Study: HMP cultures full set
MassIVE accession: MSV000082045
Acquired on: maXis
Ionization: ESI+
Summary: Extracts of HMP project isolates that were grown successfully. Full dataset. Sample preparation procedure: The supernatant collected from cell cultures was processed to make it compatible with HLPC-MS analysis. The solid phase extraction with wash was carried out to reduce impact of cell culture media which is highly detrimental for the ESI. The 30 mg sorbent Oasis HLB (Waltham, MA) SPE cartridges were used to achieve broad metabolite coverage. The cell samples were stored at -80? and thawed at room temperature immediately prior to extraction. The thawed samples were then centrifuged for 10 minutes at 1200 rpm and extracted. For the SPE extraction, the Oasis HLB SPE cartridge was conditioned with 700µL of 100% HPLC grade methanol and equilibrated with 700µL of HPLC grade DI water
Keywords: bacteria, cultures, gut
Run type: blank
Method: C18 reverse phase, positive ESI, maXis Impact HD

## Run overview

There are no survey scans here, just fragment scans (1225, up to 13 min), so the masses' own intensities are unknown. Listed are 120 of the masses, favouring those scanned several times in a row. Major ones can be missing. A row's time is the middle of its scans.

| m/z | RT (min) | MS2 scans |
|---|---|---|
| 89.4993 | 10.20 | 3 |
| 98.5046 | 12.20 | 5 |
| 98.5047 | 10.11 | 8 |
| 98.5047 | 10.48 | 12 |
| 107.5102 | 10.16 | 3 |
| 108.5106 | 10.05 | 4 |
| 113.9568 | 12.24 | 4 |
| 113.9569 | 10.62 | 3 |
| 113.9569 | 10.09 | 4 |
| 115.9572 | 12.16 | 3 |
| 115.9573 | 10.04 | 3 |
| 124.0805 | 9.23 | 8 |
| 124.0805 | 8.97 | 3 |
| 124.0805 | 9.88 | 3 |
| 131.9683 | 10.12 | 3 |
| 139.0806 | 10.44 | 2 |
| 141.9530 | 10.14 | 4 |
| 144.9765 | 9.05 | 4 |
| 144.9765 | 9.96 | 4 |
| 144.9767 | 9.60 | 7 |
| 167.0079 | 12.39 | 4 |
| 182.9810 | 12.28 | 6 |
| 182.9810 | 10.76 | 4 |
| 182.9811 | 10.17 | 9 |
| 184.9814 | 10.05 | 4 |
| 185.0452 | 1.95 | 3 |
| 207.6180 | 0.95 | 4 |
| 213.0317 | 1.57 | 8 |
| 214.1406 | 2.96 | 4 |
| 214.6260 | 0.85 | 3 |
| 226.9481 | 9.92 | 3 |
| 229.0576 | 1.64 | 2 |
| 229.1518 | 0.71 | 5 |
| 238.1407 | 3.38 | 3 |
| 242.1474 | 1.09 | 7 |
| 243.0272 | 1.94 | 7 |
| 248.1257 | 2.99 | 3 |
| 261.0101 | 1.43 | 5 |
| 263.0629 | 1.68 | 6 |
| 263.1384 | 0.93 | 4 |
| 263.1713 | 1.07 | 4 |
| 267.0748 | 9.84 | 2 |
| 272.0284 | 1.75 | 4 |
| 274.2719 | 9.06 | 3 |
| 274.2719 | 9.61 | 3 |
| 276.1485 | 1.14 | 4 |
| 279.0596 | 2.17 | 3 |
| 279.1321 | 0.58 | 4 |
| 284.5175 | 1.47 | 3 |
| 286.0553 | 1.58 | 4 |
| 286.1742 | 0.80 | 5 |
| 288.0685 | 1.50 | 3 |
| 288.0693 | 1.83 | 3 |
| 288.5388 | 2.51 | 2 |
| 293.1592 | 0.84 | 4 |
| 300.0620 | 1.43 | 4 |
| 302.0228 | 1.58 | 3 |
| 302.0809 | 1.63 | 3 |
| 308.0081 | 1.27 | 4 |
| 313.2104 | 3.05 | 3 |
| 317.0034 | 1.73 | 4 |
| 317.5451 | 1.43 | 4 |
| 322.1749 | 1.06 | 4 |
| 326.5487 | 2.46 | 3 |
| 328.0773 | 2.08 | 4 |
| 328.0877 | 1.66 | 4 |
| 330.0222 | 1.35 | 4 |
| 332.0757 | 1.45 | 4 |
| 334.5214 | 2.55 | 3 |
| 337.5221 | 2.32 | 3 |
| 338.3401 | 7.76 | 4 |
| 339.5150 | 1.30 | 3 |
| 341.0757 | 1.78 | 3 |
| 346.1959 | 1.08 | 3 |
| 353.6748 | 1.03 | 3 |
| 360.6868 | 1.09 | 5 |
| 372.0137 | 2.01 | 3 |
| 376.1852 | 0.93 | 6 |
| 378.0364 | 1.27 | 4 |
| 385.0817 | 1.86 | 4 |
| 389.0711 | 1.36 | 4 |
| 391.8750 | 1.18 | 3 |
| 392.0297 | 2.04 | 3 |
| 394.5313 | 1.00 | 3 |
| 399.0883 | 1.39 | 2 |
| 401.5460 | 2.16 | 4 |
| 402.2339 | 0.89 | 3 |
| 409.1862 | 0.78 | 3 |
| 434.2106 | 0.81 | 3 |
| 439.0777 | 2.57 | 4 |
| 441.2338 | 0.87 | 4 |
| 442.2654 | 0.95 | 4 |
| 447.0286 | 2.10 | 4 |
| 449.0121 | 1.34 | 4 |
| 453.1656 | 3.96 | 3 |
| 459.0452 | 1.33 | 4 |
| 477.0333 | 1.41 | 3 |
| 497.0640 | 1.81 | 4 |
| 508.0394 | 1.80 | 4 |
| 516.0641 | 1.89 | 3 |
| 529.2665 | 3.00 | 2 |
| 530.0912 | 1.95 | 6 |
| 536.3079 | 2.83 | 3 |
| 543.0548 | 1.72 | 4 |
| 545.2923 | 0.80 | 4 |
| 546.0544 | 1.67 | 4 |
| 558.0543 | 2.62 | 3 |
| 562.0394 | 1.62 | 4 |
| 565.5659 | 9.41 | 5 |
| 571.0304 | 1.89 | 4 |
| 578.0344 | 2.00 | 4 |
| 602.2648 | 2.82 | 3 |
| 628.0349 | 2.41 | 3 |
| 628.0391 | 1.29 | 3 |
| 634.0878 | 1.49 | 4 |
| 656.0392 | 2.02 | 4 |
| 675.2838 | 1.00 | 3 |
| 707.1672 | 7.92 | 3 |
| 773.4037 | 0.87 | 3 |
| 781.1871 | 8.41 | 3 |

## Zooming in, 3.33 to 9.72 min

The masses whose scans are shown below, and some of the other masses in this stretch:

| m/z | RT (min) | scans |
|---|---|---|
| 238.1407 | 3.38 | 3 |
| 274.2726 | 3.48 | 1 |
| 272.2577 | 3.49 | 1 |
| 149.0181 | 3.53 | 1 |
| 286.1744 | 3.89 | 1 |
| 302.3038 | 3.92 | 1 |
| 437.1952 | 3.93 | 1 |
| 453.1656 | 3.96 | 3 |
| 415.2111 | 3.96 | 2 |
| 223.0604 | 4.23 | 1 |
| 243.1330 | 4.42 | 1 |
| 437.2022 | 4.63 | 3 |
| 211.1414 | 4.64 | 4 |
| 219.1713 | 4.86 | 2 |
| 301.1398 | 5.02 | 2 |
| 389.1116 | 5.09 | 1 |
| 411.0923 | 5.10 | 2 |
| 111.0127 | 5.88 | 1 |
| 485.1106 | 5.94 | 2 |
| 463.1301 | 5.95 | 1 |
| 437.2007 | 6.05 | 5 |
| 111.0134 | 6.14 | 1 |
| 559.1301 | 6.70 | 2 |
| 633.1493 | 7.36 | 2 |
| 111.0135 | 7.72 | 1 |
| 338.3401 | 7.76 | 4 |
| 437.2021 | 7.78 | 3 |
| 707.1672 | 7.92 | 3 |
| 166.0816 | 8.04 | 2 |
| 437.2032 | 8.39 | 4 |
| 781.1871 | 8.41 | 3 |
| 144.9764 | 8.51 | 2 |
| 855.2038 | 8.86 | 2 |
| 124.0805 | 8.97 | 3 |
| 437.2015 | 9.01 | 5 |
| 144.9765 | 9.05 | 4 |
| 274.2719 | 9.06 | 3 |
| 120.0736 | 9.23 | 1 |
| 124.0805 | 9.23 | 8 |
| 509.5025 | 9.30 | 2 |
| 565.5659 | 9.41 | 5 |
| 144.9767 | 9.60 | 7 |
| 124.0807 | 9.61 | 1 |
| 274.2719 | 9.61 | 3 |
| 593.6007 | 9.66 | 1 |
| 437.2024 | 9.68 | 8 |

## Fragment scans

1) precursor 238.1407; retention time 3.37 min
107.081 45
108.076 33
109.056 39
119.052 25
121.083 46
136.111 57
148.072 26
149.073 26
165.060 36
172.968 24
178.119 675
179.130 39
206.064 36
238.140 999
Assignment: Assigned ions: 178.119 C9H17NNaO+, 136.111 C9H14N+. Tentative composition C11H21NNaO3+. (p = 0.61)

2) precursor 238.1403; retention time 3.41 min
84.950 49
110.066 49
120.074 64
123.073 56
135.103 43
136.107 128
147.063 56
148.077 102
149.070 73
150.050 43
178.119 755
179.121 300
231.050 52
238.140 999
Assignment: Tentative composition C11H21NNaO3+. This scan alone may not settle the call. (p = 0.76)

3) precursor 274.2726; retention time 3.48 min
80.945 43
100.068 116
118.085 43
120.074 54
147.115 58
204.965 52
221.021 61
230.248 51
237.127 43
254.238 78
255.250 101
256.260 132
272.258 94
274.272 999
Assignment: Tentative composition C16H36NO2+. This scan alone may not settle the call.

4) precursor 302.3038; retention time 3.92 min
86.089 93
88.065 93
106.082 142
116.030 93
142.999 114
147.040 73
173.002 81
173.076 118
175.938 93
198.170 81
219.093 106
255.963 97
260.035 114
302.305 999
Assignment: Tentative composition C18H40NO2+. This scan alone may not settle the call.

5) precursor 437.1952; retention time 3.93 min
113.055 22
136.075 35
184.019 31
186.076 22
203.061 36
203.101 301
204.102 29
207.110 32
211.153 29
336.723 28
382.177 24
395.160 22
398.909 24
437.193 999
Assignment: Tentative composition C24H30NaO6+. This ion alone may not settle the call.

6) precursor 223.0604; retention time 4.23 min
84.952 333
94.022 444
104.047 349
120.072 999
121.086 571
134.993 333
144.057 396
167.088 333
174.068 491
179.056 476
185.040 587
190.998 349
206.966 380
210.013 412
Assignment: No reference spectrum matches. Formula: undetermined.

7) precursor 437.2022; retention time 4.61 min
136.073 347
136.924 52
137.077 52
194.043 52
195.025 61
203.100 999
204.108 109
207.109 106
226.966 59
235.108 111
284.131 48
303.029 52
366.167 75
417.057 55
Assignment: Fragments: 235.108 C12H15N2O3+, 195.025 C4H7N2O7+. Likely formula C20H28N4O7 ([M+H]+, ion C20H29N4O7+).

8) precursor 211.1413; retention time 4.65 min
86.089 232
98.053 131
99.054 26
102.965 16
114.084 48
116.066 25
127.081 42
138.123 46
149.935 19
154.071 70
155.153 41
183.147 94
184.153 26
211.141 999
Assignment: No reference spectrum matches. Formula: undetermined. Fragments with one fitting formula: 155.153 C9H19N2+.

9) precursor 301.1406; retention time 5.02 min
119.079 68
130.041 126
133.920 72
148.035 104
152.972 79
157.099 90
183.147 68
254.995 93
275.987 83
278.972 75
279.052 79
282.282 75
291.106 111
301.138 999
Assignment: Tentative composition C16H22NaO4+. This scan alone may not settle the call.

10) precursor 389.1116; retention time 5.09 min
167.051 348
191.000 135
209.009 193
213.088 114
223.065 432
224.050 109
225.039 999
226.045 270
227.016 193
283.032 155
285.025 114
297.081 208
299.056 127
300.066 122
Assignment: Tentative composition C20H16F3N2O3+. This scan alone may not settle the call. (p = 0.83)

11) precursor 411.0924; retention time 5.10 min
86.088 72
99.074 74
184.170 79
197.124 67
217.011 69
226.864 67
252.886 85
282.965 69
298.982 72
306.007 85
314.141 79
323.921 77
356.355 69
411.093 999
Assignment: Tentative composition C20H15F3N2NaO3+. This ion alone may not settle the call.

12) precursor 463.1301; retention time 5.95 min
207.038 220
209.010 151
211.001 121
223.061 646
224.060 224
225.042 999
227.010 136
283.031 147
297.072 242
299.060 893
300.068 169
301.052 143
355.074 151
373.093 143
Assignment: Reads as siloxane background ion. (p = 0.69)

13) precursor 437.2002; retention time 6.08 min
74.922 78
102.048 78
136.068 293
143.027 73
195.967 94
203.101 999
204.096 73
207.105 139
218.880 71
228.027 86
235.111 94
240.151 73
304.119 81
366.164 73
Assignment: Likely formula C20H28N4O7 ([M+H]+, ion C20H29N4O7+). This scan alone may not settle the call. (p = 0.86).
Structure candidates for C20H28N4O7 [M+H]+, most likely first:
- 0.17 CC(N)C(=O)NC(Cc1ccc(O)cc1)C(=O)N1CCCC1C(=O)NC(CO)C(=O)O (in silico)
- 0.83 not listed

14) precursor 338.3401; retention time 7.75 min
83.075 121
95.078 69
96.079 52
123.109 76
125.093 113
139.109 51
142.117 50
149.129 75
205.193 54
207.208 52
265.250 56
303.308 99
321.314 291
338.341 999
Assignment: Assigned ions: 321.314 C22H41O+, 265.250 C18H33O+. Tentative composition C22H44NO+.

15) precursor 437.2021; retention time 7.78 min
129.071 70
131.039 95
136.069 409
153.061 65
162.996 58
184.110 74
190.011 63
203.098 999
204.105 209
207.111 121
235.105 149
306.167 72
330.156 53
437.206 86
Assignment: The ion is C20H29N4O7+. This scan alone may not settle the call.

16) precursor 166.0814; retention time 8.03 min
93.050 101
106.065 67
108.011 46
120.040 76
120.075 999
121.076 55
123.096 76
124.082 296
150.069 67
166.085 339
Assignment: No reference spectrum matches. Tentative formulas, best first: C4H12N3O4+ 0.31. Precursor loses CH2O2 to 120.075.

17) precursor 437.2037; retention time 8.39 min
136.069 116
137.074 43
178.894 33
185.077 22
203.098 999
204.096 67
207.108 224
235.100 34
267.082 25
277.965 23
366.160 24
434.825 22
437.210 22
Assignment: The ion is C20H29N4O7+. This scan alone may not settle the call.

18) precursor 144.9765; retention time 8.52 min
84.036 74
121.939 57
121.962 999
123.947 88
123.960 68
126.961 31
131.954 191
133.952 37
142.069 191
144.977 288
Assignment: Reads as inorganic or metal-containing ion. (p = 0.80)

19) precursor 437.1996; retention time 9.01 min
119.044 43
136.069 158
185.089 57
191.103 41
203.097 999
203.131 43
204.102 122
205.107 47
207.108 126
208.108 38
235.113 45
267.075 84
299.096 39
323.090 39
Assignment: Tentative composition C20H29N4O7+. This scan alone may not settle the call.

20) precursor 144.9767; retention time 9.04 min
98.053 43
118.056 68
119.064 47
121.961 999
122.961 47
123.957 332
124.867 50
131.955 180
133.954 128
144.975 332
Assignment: Reads as inorganic or metal-containing ion. This scan alone may not settle the call. (p = 0.75)

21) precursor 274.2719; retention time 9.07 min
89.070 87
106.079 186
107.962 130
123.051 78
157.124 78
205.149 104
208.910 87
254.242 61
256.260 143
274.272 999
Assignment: Tentative composition C16H36NO2+. This scan alone may not settle the call.

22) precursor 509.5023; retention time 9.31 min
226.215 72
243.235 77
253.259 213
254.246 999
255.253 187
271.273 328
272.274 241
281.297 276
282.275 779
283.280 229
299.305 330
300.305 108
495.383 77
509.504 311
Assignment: The ion is C32H65N2O2+. This scan alone may not settle the call.

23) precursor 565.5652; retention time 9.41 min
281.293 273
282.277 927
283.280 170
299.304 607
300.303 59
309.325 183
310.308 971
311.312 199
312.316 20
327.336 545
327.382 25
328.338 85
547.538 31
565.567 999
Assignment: Likely N-[2-(hexadecanoylamino)ethyl]octadecanamide, CCCCCCCCCCCCCCCCCC(=O)NCCNC(=O)CCCCCCCCCCCCCCC or a close isomer (C36H72N2O2, [M+H]+). (p = 0.73) Class: Fatty Acyls.

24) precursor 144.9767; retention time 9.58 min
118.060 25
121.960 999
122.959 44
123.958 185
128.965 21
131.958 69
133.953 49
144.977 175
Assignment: Reads as inorganic or metal-containing ion. (p = 0.80)

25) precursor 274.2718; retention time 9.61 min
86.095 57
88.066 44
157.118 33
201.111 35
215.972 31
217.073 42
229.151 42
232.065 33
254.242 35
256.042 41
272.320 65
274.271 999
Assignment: Tentative composition C16H36NO2+. This scan alone may not settle the call.

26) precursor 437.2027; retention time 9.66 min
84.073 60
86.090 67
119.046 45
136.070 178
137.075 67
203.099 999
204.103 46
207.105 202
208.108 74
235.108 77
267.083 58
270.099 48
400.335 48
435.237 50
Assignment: The ion is C20H29N4O7+. This scan alone may not settle the call.

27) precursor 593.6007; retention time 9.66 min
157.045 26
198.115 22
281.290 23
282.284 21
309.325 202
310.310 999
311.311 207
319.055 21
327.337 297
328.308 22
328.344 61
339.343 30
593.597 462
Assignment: Likely CCCCCCCCCCCCCCCCCC(=O)NCCNC(=O)CCCCCCCCCCCCCCCCC or a close isomer (C38H76N2O2, [M+H]+). (p = 0.73) Class: Fatty Acyls.

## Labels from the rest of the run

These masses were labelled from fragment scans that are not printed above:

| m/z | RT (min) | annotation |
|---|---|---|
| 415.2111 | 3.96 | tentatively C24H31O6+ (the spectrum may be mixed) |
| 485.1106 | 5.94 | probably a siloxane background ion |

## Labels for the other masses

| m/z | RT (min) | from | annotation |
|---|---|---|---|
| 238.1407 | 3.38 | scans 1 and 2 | tentatively C11H21NNaO3+ |
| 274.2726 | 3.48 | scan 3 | tentatively C16H36NO2+ |
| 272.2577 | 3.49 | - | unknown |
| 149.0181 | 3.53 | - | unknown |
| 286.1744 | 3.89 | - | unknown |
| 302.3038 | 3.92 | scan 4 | tentatively C18H40NO2+ |
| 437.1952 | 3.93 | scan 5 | tentatively C24H30NaO6+ |
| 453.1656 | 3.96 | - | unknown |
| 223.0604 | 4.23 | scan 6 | unknown |
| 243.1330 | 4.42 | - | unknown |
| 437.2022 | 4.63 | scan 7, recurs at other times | probably C20H28N4O7 [M+H]+ (perhaps background, or a peak's tail) |
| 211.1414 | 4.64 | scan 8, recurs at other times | unknown (perhaps background, or a peak's tail) |
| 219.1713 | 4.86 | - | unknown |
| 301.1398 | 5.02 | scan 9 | tentatively C16H22NaO4+ |
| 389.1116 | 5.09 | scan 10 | tentatively C20H16F3N2O3+ |
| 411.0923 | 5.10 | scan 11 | tentatively C20H15F3N2NaO3+ |
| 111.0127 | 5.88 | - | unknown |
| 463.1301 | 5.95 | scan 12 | probably a siloxane background ion |
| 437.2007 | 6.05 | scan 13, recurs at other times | probably C20H28N4O7 [M+H]+ (perhaps background, or a peak's tail) |
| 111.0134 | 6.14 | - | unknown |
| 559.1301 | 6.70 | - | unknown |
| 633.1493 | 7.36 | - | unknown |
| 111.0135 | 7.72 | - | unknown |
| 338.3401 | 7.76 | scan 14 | tentatively C22H44NO+ |
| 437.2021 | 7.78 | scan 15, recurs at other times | probably C20H29N4O7+ (perhaps background, or a peak's tail) |
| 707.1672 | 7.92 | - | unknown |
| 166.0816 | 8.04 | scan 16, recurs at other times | unknown (perhaps background, or a peak's tail) |
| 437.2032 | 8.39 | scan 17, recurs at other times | probably C20H29N4O7+ (perhaps background, or a peak's tail) |
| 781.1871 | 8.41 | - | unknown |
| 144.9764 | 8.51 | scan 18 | probably an inorganic or metal-containing ion |
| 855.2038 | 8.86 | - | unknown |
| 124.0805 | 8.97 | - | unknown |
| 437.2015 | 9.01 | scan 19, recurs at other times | tentatively C20H29N4O7+ (perhaps background, or a peak's tail) |
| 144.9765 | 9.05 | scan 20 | probably an inorganic or metal-containing ion |
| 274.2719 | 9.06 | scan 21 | tentatively C16H36NO2+ |
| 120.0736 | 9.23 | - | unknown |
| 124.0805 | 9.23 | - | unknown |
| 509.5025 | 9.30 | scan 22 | probably C32H65N2O2+ |
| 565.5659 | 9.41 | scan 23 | likely N-[2-(hexadecanoylamino)ethyl]octadecanamide or an isomer, C36H72N2O2 [M+H]+, usually a lab contaminant |
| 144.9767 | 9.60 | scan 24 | probably an inorganic or metal-containing ion |
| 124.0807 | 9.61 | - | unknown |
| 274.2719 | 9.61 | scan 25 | tentatively C16H36NO2+ |
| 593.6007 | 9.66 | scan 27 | likely CCCCCCCCCCCCCCCCCC(=O)NCCNC(=O)CCCCCCCCCCCCCCCCC or an isomer, C38H76N2O2 [M+H]+, usually a lab contaminant |
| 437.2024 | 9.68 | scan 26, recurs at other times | probably C20H29N4O7+ (perhaps background, or a peak's tail) |